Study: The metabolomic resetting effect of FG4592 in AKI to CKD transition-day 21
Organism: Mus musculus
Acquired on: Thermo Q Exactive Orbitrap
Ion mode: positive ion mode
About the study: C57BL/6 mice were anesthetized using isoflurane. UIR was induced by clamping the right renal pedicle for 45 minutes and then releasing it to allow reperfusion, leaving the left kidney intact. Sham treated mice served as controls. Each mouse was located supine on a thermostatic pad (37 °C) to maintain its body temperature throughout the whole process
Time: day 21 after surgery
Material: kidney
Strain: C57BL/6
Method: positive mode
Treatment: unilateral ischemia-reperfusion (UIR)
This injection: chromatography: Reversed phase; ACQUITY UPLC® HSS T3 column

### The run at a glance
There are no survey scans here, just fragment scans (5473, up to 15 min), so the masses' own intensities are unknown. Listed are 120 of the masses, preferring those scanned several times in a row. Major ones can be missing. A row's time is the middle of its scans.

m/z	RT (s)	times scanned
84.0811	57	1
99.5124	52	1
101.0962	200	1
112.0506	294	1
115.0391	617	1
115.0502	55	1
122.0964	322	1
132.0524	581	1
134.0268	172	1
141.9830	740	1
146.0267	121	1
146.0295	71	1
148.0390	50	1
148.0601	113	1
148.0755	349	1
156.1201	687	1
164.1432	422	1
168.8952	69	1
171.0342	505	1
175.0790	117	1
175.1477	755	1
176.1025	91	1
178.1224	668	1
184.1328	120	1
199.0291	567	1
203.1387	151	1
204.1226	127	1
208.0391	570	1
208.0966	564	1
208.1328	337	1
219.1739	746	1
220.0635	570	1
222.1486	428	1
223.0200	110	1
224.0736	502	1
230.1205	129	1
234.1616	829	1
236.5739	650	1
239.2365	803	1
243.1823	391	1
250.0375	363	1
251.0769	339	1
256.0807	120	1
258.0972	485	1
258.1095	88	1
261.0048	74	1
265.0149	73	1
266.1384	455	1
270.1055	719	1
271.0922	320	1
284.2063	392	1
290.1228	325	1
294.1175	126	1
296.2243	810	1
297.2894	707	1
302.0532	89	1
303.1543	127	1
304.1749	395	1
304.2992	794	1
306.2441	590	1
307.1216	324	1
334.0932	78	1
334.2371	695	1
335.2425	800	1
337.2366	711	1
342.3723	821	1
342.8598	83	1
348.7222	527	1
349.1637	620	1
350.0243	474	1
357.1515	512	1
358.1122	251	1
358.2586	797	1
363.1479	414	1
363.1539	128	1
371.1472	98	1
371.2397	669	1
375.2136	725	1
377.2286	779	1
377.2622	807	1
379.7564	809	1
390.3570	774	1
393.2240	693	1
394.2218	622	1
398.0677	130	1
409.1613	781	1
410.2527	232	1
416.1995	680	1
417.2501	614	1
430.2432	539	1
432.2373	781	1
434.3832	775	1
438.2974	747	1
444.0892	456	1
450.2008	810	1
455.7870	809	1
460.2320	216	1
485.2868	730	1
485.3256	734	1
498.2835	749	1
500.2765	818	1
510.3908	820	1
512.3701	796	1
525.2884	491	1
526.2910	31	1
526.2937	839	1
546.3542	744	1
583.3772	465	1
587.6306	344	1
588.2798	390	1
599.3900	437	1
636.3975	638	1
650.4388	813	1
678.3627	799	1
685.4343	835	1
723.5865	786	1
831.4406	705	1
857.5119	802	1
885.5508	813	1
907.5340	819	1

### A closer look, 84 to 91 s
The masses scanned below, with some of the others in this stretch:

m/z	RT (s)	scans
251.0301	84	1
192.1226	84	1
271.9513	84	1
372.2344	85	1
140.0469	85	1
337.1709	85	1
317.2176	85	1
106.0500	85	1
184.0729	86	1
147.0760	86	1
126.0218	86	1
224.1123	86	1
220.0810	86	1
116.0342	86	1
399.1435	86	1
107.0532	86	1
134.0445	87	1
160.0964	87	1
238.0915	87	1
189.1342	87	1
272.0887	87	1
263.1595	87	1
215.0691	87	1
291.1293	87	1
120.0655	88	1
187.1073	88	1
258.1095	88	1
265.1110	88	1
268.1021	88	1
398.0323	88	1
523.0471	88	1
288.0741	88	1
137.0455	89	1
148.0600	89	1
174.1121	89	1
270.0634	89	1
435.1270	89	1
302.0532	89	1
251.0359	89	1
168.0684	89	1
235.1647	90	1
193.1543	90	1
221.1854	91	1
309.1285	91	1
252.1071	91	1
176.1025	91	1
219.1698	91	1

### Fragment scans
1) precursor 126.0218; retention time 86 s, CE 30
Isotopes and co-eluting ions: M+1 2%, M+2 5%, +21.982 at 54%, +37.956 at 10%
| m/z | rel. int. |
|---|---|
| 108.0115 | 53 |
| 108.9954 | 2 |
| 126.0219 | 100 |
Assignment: C2H7NO3S, seen as [M+H]+; assigned to Taurine, NCCS(=O)(=O)O. Class: Organic sulfonic acids and derivatives.
Annotated peaks:
108.0115 C2H6NO2S+ (loss of H2O)
126.0219 C2H8NO3S+ precursor
Ranked candidates for C2H7NO3S [M+H]+:
Taurine, NCCS(=O)(=O)O 0.94
other 0.06

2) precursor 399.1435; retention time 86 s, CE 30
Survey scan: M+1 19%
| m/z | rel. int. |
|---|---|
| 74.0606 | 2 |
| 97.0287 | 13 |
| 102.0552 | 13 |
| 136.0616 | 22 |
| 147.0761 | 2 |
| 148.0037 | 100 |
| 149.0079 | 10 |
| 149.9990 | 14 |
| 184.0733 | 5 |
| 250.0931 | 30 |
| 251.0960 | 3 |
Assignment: Likely S-adenosyl-L-methionine, C[S+](CCC(N)C(=O)O)CC1OC(n2cnc3c(N)ncnc32)C(O)C1O (C15H23N6O5S, [M]+).
Annotated peaks:
97.0287 C5H5O2+
102.0552 C4H8NO2+ from *CCC(N)C(=O)O
250.0931 C10H12N5O3+ from *CC1OC(n2cnc3c(N)ncnc32)C(O)C1O
Ranked candidates for C15H23N6O5S [M]+:
S-adenosyl-L-methionine, C[S+](CCC(N)C(=O)O)CC1OC(n2cnc3c(N)ncnc32)C(O)C1O 0.80
other 0.20

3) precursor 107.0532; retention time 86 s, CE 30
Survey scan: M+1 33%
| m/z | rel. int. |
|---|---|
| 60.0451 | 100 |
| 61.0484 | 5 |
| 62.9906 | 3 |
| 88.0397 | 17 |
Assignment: Likely SERINE, NC(CO)C(=O)O (C3H7NO3, [M+H]+). What was isolated is the M+1 isotope of that ion.

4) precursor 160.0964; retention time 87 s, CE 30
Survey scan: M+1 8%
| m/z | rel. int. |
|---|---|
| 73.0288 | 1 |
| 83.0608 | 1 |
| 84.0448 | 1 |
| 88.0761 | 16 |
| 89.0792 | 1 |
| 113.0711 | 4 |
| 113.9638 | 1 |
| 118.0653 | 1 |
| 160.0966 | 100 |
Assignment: C7H14NO3+; most likely C7H13NO3 as [M+H]+. No structure assigned.
Annotated peaks:
73.0288 C3H5O2+ (loss of C4H9NO)
88.0761 C4H10NO+ (loss of C3H4O2)
160.0966 C7H14NO3+ precursor

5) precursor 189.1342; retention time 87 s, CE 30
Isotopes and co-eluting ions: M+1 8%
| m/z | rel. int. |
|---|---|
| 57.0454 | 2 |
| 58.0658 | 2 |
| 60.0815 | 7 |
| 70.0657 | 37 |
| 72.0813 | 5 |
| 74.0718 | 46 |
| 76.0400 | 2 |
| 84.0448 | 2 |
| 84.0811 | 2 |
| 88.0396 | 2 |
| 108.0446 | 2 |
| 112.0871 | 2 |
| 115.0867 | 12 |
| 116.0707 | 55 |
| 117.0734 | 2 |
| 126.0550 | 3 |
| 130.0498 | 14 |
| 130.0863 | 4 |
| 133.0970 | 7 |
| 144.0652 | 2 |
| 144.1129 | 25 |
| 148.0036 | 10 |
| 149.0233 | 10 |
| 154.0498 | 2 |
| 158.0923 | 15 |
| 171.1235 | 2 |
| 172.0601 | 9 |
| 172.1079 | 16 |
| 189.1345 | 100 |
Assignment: C7H17N4O2+; most likely C7H16N4O2 as [M+H]+. No structure assigned.
Annotated peaks:
57.0454 C2H5N2+ (loss of C5H12N2O2)
60.0815 C3H10N+ (loss of C4H7N3O2)
70.0657 C4H8N+ (loss of C3H9N3O2)
72.0813 C4H10N+ (loss of C3H7N3O2)
84.0448 C4H6NO+ (loss of C3H11N3O)
84.0811 C5H10N+ (loss of C2H7N3O2)
115.0867 C5H11N2O+ (loss of C2H6N2O)
116.0707 C5H10NO2+ (loss of C2H7N3)
130.0863 C6H12NO2+ (loss of CH5N3)
133.0970 C5H13N2O2+ (loss of C2H4N2)
144.1129 C6H14N3O+ (loss of CH3NO)
158.0923 C6H12N3O2+ (loss of CH5N)
171.1235 C7H15N4O+ (loss of H2O)
172.1079 C7H14N3O2+ (loss of NH3)
189.1345 C7H17N4O2+ precursor
Ranked candidates for C7H16N4O2 [M+H]+:
Targinine, CNC(=N)NCCCC(N)C(=O)O 0.49
other 0.51

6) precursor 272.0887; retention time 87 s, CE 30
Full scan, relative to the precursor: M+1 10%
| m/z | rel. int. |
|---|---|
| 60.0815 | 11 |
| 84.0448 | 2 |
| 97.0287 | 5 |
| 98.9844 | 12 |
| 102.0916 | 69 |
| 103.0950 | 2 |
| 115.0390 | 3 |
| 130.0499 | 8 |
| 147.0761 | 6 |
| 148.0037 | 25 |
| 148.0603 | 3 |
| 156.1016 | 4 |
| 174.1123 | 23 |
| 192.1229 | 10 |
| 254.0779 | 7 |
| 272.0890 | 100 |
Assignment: Ion formula C8H19NO7P+; adduct and structure open.
Annotated peaks:
60.0815 C3H10N+
97.0287 C5H5O2+
98.9844 H4O4P+ (loss of C8H15NO3)
102.0916 C5H12NO+ (loss of C3H7O6P)
130.0499 C5H8NO3+
174.1123 C8H16NO3+ (loss of H3PO4)
192.1229 C8H18NO4+ (loss of HPO3)
272.0890 C8H19NO7P+ precursor
Ranked candidates for C8H19NO7P [M]+:
C[N+](C)(C)CC(O)C(=O)C(O)COP(=O)(O)O (in silico) 0.21
other 0.79

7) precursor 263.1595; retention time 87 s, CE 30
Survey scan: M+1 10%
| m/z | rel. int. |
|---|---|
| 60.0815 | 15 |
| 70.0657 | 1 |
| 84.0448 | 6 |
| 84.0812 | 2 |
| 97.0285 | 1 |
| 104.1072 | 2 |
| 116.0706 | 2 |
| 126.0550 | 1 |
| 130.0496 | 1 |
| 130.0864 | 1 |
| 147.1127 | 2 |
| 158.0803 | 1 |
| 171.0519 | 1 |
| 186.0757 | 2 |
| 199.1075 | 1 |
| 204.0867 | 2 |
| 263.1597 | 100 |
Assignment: Tentative composition C11H23N2O5+.
Annotated peaks:
60.0815 C3H10N+
70.0657 C4H8N+ (loss of C7H15NO5)
84.0448 C4H6NO+ (loss of C7H17NO4)
84.0812 C5H10N+ (loss of C6H13NO5)
97.0285 C5H5O2+
104.1072 C5H14NO+ (loss of C6H9NO4)
116.0706 C5H10NO2+ (loss of C6H13NO3)
126.0550 C6H8NO2+
130.0496 C5H8NO3+ (loss of C6H15NO2)
130.0864 C6H12NO2+ (loss of C5H11NO3)
147.1127 C6H15N2O2+ (loss of C5H8O3)
186.0757 C8H12NO4+
199.1075 C9H15N2O3+
204.0867 C8H14NO5+ (loss of C3H9N)
263.1597 C11H23N2O5+ precursor

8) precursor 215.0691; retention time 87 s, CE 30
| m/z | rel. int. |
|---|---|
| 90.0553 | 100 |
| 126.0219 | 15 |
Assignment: Tentative composition C5H15N2O5S+. Another ion of the same compound would help confirm this.
Annotated peaks:
90.0553 C3H8NO2+ (loss of C2H7NO3S)
126.0219 C2H8NO3S+ (loss of C3H7NO2)

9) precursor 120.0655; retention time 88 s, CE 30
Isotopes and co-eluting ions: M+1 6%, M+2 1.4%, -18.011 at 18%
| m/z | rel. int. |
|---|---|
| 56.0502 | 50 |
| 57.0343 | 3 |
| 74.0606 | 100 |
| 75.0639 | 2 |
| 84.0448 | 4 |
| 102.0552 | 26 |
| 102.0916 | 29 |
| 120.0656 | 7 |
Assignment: C4H10NO3+; most likely C4H9NO3 as [M+H]+. No structure assigned. Class: Carboxylic acids and derivatives.
Annotated peaks:
56.0502 C3H6N+ (loss of CH2O2 + H2O)
74.0606 C3H8NO+ (loss of CH2O2)
84.0448 C4H6NO+ (loss of 2 H2O)
102.0552 C4H8NO2+ (loss of H2O)
120.0656 C4H10NO3+ precursor
Ranked candidates for C4H9NO3 [M+H]+:
threonine, CC(O)C(N)C(=O)O 0.16
other 0.84

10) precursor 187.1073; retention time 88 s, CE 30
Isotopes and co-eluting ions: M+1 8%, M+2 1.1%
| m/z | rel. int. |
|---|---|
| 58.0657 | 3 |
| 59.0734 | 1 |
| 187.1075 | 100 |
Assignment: C8H15N2O3+; most likely C8H15N2O3 as [M]+. No structure assigned.
Annotated peaks:
58.0657 C3H8N+ (loss of C5H7NO3)
187.1075 C8H15N2O3+ precursor
Ranked candidates for C8H15N2O3 [M]+:
C[N+](C)(C)N1C(=O)CCC1C(=O)O (in silico) 0.17
other 0.83

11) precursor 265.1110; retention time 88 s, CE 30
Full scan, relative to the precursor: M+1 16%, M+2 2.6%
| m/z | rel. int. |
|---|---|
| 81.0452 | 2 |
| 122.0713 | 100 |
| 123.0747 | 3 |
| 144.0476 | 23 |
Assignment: Ion formula C12H17N4OS+; adduct and structure open. Class: Diazines.
Annotated peaks:
122.0713 C6H8N3+ (loss of C6H9NOS)
144.0476 C6H10NOS+ (loss of C6H7N3)

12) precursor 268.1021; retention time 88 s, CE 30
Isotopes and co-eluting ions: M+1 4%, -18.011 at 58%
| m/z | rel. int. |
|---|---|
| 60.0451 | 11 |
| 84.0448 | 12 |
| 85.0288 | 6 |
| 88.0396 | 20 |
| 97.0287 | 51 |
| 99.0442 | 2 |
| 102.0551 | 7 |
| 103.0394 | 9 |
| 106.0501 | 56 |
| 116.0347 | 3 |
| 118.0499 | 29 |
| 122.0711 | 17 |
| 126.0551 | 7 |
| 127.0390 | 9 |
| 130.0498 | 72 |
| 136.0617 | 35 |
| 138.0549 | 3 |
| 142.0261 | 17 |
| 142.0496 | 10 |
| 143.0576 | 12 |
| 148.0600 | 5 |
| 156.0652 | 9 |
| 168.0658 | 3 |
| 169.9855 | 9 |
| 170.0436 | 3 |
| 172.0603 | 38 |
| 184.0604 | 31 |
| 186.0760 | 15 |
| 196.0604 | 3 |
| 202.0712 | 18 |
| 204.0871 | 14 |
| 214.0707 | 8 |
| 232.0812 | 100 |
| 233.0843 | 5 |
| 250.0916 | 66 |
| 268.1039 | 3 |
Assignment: C9H18NO8+; most likely C9H17NO8 as [M+H]+. No structure assigned.
Annotated peaks:
60.0451 C2H6NO+
84.0448 C4H6NO+ (loss of C5H12O7)
85.0288 C4H5O2+ (loss of C5H13NO6)
88.0396 C3H6NO2+ (loss of C6H12O6)
97.0287 C5H5O2+
102.0551 C4H8NO2+ (loss of C5H10O6)
103.0394 C4H7O3+ (loss of C5H11NO5)
106.0501 C3H8NO3+ (loss of C6H10O5)
118.0499 C4H8NO3+ (loss of C5H10O5)
126.0551 C6H8NO2+
127.0390 C6H7O3+
130.0498 C5H8NO3+ (loss of C4H10O5)
136.0617 C4H10NO4+ (loss of C5H8O4)
142.0261 C6H6O4+•
142.0496 C6H8NO3+
148.0600 C5H10NO4+ (loss of C4H8O4)
156.0652 C7H10NO3+
172.0603 C7H10NO4+
184.0604 C8H10NO4+
186.0760 C8H12NO4+
202.0712 C8H12NO5+
204.0871 C8H14NO5+ (loss of CH2O2 + H2O)
214.0707 C9H12NO5+ (loss of 3 H2O)
232.0812 C9H14NO6+ (loss of 2 H2O)
250.0916 C9H16NO7+ (loss of H2O)
268.1039 C9H18NO8+ precursor
Ranked candidates for C9H17NO8 [M+H]+:
N-(1-Deoxy-1-fructosyl)serine, O=C(O)C(CO)NCC1(O)OC(CO)C(O)C1O 0.11
other 0.89

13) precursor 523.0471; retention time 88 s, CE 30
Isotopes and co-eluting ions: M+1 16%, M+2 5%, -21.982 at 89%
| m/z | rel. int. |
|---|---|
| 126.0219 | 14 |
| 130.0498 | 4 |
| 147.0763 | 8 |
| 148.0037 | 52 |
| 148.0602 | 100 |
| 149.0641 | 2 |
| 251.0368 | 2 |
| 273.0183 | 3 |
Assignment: By mass alone: 147.0763 C5H11N2O3+. No formula scored well. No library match.

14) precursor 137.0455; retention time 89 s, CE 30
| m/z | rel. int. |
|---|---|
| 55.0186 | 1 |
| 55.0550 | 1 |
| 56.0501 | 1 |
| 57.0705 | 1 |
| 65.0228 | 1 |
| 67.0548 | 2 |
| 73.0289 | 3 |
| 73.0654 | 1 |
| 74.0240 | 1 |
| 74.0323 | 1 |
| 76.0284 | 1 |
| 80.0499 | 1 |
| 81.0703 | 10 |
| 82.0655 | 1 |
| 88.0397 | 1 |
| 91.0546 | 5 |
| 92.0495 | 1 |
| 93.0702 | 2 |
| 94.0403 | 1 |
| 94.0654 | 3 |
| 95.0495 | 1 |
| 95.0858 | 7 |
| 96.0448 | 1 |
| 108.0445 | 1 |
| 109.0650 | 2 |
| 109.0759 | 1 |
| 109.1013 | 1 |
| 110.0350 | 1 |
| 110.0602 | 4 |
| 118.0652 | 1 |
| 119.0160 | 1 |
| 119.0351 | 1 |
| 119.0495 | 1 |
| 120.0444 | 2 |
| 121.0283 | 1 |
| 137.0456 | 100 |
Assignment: Ion formula C5H5N4O+; adduct and structure open. The spectrum may be mixed.

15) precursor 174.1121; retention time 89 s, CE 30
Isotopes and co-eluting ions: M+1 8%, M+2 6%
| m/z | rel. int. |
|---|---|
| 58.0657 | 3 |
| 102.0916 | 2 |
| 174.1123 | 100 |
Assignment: C8H16NO3+; most likely C8H15NO3 as [M+H]+. No structure assigned.
Annotated peaks:
58.0657 C3H8N+ (loss of C5H8O3)
102.0916 C5H12NO+ (loss of C3H4O2)
174.1123 C8H16NO3+ precursor

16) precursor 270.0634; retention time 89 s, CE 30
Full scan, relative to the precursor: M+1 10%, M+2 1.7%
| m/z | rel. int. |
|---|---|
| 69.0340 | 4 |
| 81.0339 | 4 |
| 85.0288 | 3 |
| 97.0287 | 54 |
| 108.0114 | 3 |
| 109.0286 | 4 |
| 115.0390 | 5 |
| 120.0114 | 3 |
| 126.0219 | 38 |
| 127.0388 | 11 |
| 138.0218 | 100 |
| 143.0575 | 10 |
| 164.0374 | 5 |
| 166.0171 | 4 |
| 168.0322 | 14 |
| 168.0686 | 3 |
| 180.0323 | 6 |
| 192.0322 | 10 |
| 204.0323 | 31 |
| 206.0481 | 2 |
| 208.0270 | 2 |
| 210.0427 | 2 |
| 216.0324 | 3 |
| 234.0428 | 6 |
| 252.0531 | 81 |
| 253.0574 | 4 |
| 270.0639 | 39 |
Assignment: Ion formula C8H16NO7S+; adduct and structure open. Class: Organic sulfonic acids and derivatives.
Annotated peaks:
97.0287 C5H5O2+
109.0286 C6H5O2+
115.0390 C5H7O3+ (loss of C3H9NO4S)
126.0219 C2H8NO3S+ (loss of C6H8O4)
127.0388 C6H7O3+
138.0218 C3H8NO3S+ (loss of C5H8O4)
164.0374 C5H10NO3S+ (loss of C3H6O4)
168.0322 C4H10NO4S+ (loss of C4H6O3)
180.0323 C5H10NO4S+ (loss of C3H6O3)
192.0322 C6H10NO4S+ (loss of C2H6O3)
204.0323 C7H10NO4S+
234.0428 C8H12NO5S+ (loss of 2 H2O)
252.0531 C8H14NO6S+ (loss of H2O)
270.0639 C8H16NO7S+ precursor

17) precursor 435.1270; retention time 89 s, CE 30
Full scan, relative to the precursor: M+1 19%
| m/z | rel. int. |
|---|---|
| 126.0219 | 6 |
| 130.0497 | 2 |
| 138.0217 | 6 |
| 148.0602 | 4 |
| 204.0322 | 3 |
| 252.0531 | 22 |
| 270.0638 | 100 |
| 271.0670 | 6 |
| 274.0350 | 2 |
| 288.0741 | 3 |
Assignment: Ranked ion formulas (unconfirmed): C15H24N4O9P+, score 0.83. If right, neutral C15H23N4O9P, [M+H]+. Under C15H24N4O9P+: fragments: 270.0638 C10H13N3O4P+, 252.0531 C10H11N3O3P+. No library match.

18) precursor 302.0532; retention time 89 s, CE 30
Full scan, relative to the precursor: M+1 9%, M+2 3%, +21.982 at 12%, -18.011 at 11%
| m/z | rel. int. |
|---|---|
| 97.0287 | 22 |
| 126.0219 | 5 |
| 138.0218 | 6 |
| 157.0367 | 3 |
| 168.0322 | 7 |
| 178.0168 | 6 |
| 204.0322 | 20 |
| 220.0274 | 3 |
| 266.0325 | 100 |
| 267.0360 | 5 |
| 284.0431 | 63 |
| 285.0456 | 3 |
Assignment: C8H16NO9S+; most likely C8H15NO9S as [M+H]+. No structure assigned.
Annotated peaks:
97.0287 C5H5O2+
126.0219 C2H8NO3S+ (loss of C6H8O6)
138.0218 C3H8NO3S+ (loss of C5H8O6)
168.0322 C4H10NO4S+ (loss of C4H6O5)
178.0168 C5H8NO4S+ (loss of C3H8O5)
204.0322 C7H10NO4S+
266.0325 C8H12NO7S+ (loss of 2 H2O)
284.0431 C8H14NO8S+ (loss of H2O)
Ranked candidates for C8H15NO9S [M+H]+:
O=C(NCCS(=O)(=O)O)C1OC(O)C(O)C(O)C1O (in silico) 0.11
other 0.89

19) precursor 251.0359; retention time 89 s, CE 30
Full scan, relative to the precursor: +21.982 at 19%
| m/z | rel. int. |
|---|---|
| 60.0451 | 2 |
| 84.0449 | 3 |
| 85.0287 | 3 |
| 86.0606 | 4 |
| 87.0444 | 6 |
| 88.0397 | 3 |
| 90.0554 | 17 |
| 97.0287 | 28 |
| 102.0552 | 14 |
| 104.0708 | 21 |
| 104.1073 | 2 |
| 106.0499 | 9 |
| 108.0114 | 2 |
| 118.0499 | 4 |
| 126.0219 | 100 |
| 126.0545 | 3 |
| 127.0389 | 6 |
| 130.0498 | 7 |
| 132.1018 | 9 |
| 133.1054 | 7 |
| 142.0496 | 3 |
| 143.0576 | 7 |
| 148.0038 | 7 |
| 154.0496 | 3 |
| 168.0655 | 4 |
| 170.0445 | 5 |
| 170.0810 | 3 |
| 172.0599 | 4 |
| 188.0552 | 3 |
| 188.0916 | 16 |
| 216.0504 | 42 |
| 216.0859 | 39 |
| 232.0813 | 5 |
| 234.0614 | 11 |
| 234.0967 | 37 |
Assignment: Comes out with scan 1, and the two masses fit one molecule, C2H7NO3S, as [M+H]+ there and [2M+H]+ here. That would make the ion C4H15N2O6S2+.

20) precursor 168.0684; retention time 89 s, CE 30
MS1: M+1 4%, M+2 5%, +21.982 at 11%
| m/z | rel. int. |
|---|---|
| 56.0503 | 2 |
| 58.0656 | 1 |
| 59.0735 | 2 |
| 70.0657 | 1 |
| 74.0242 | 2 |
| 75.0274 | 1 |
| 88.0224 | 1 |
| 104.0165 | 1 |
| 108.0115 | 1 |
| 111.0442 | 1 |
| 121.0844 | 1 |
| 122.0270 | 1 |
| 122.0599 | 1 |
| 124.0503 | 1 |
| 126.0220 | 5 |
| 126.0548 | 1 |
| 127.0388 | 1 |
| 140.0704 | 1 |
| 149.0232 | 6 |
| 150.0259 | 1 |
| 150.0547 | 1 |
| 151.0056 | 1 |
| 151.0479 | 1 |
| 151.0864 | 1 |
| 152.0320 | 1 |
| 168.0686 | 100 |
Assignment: Losses from the precursor: C3H6 to 126.0220. By mass alone: 58.0656 C3H8N+. No formula scored well. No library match.

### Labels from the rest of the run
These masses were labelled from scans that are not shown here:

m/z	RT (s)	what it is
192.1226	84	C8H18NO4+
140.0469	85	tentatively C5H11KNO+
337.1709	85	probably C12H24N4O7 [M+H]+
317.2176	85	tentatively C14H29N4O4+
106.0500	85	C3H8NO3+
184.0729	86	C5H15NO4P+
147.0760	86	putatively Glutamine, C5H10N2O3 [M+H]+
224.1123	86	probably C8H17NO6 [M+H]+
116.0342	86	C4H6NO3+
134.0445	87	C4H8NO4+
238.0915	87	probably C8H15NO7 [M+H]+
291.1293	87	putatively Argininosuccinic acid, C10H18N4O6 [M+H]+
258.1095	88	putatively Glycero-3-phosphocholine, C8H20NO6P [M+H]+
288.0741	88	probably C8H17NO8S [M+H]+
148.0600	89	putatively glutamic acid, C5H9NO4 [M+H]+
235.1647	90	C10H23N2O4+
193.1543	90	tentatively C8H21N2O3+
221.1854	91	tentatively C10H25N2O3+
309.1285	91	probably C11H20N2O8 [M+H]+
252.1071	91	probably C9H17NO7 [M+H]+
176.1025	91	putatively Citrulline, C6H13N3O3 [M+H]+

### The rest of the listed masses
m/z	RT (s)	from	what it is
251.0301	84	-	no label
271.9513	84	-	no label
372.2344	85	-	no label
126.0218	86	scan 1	Taurine, C2H7NO3S [M+H]+
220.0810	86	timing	probably [M+H-H2O]+ of the molecule that gives 238.0915 (C8H15NO7)
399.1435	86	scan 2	likely S-adenosyl-L-methionine, C15H23N6O5S [M]+
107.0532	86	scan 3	perhaps an isotope peak of C3H8NO3+
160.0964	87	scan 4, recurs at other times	probably C7H13NO3 [M+H]+ (perhaps background, or a peak's tail)
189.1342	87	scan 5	probably C7H16N4O2 [M+H]+
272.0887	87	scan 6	C8H19NO7P+
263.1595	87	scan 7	tentatively C11H23N2O5+
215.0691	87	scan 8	tentatively C5H15N2O5S+
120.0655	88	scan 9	probably C4H9NO3 [M+H]+
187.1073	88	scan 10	probably C8H15N2O3 [M]+
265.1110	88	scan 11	C12H17N4OS+
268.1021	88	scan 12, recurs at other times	probably C9H17NO8 [M+H]+ (perhaps background, or a peak's tail)
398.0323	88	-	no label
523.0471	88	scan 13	no label
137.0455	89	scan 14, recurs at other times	probably C5H5N4O+ (the spectrum may be mixed) (perhaps background, or a peak's tail)
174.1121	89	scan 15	probably C8H15NO3 [M+H]+
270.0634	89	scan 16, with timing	probably [M+H-H2O]+ of the molecule that gives 288.0741 (C8H17NO8S)
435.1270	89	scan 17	no label
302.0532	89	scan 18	probably C8H15NO9S [M+H]+
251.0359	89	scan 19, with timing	probably [2M+H]+ of the molecule that gives 126.0218 (Taurine)
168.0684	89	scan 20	no label
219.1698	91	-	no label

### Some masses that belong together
- At 86 s, 2 masses probably come from one molecule, Taurine (C2H7NO3S): 126.0218 [M+H]+ and 251.0359 [2M+H]+.
- At 87 s, 2 masses probably come from one molecule, C8H15NO7: 238.0915 [M+H]+ and 220.0810 [M+H-H2O]+.
- At 88 s, 2 masses probably come from one molecule, C8H17NO8S: 288.0741 [M+H]+ and 270.0634 [M+H-H2O]+.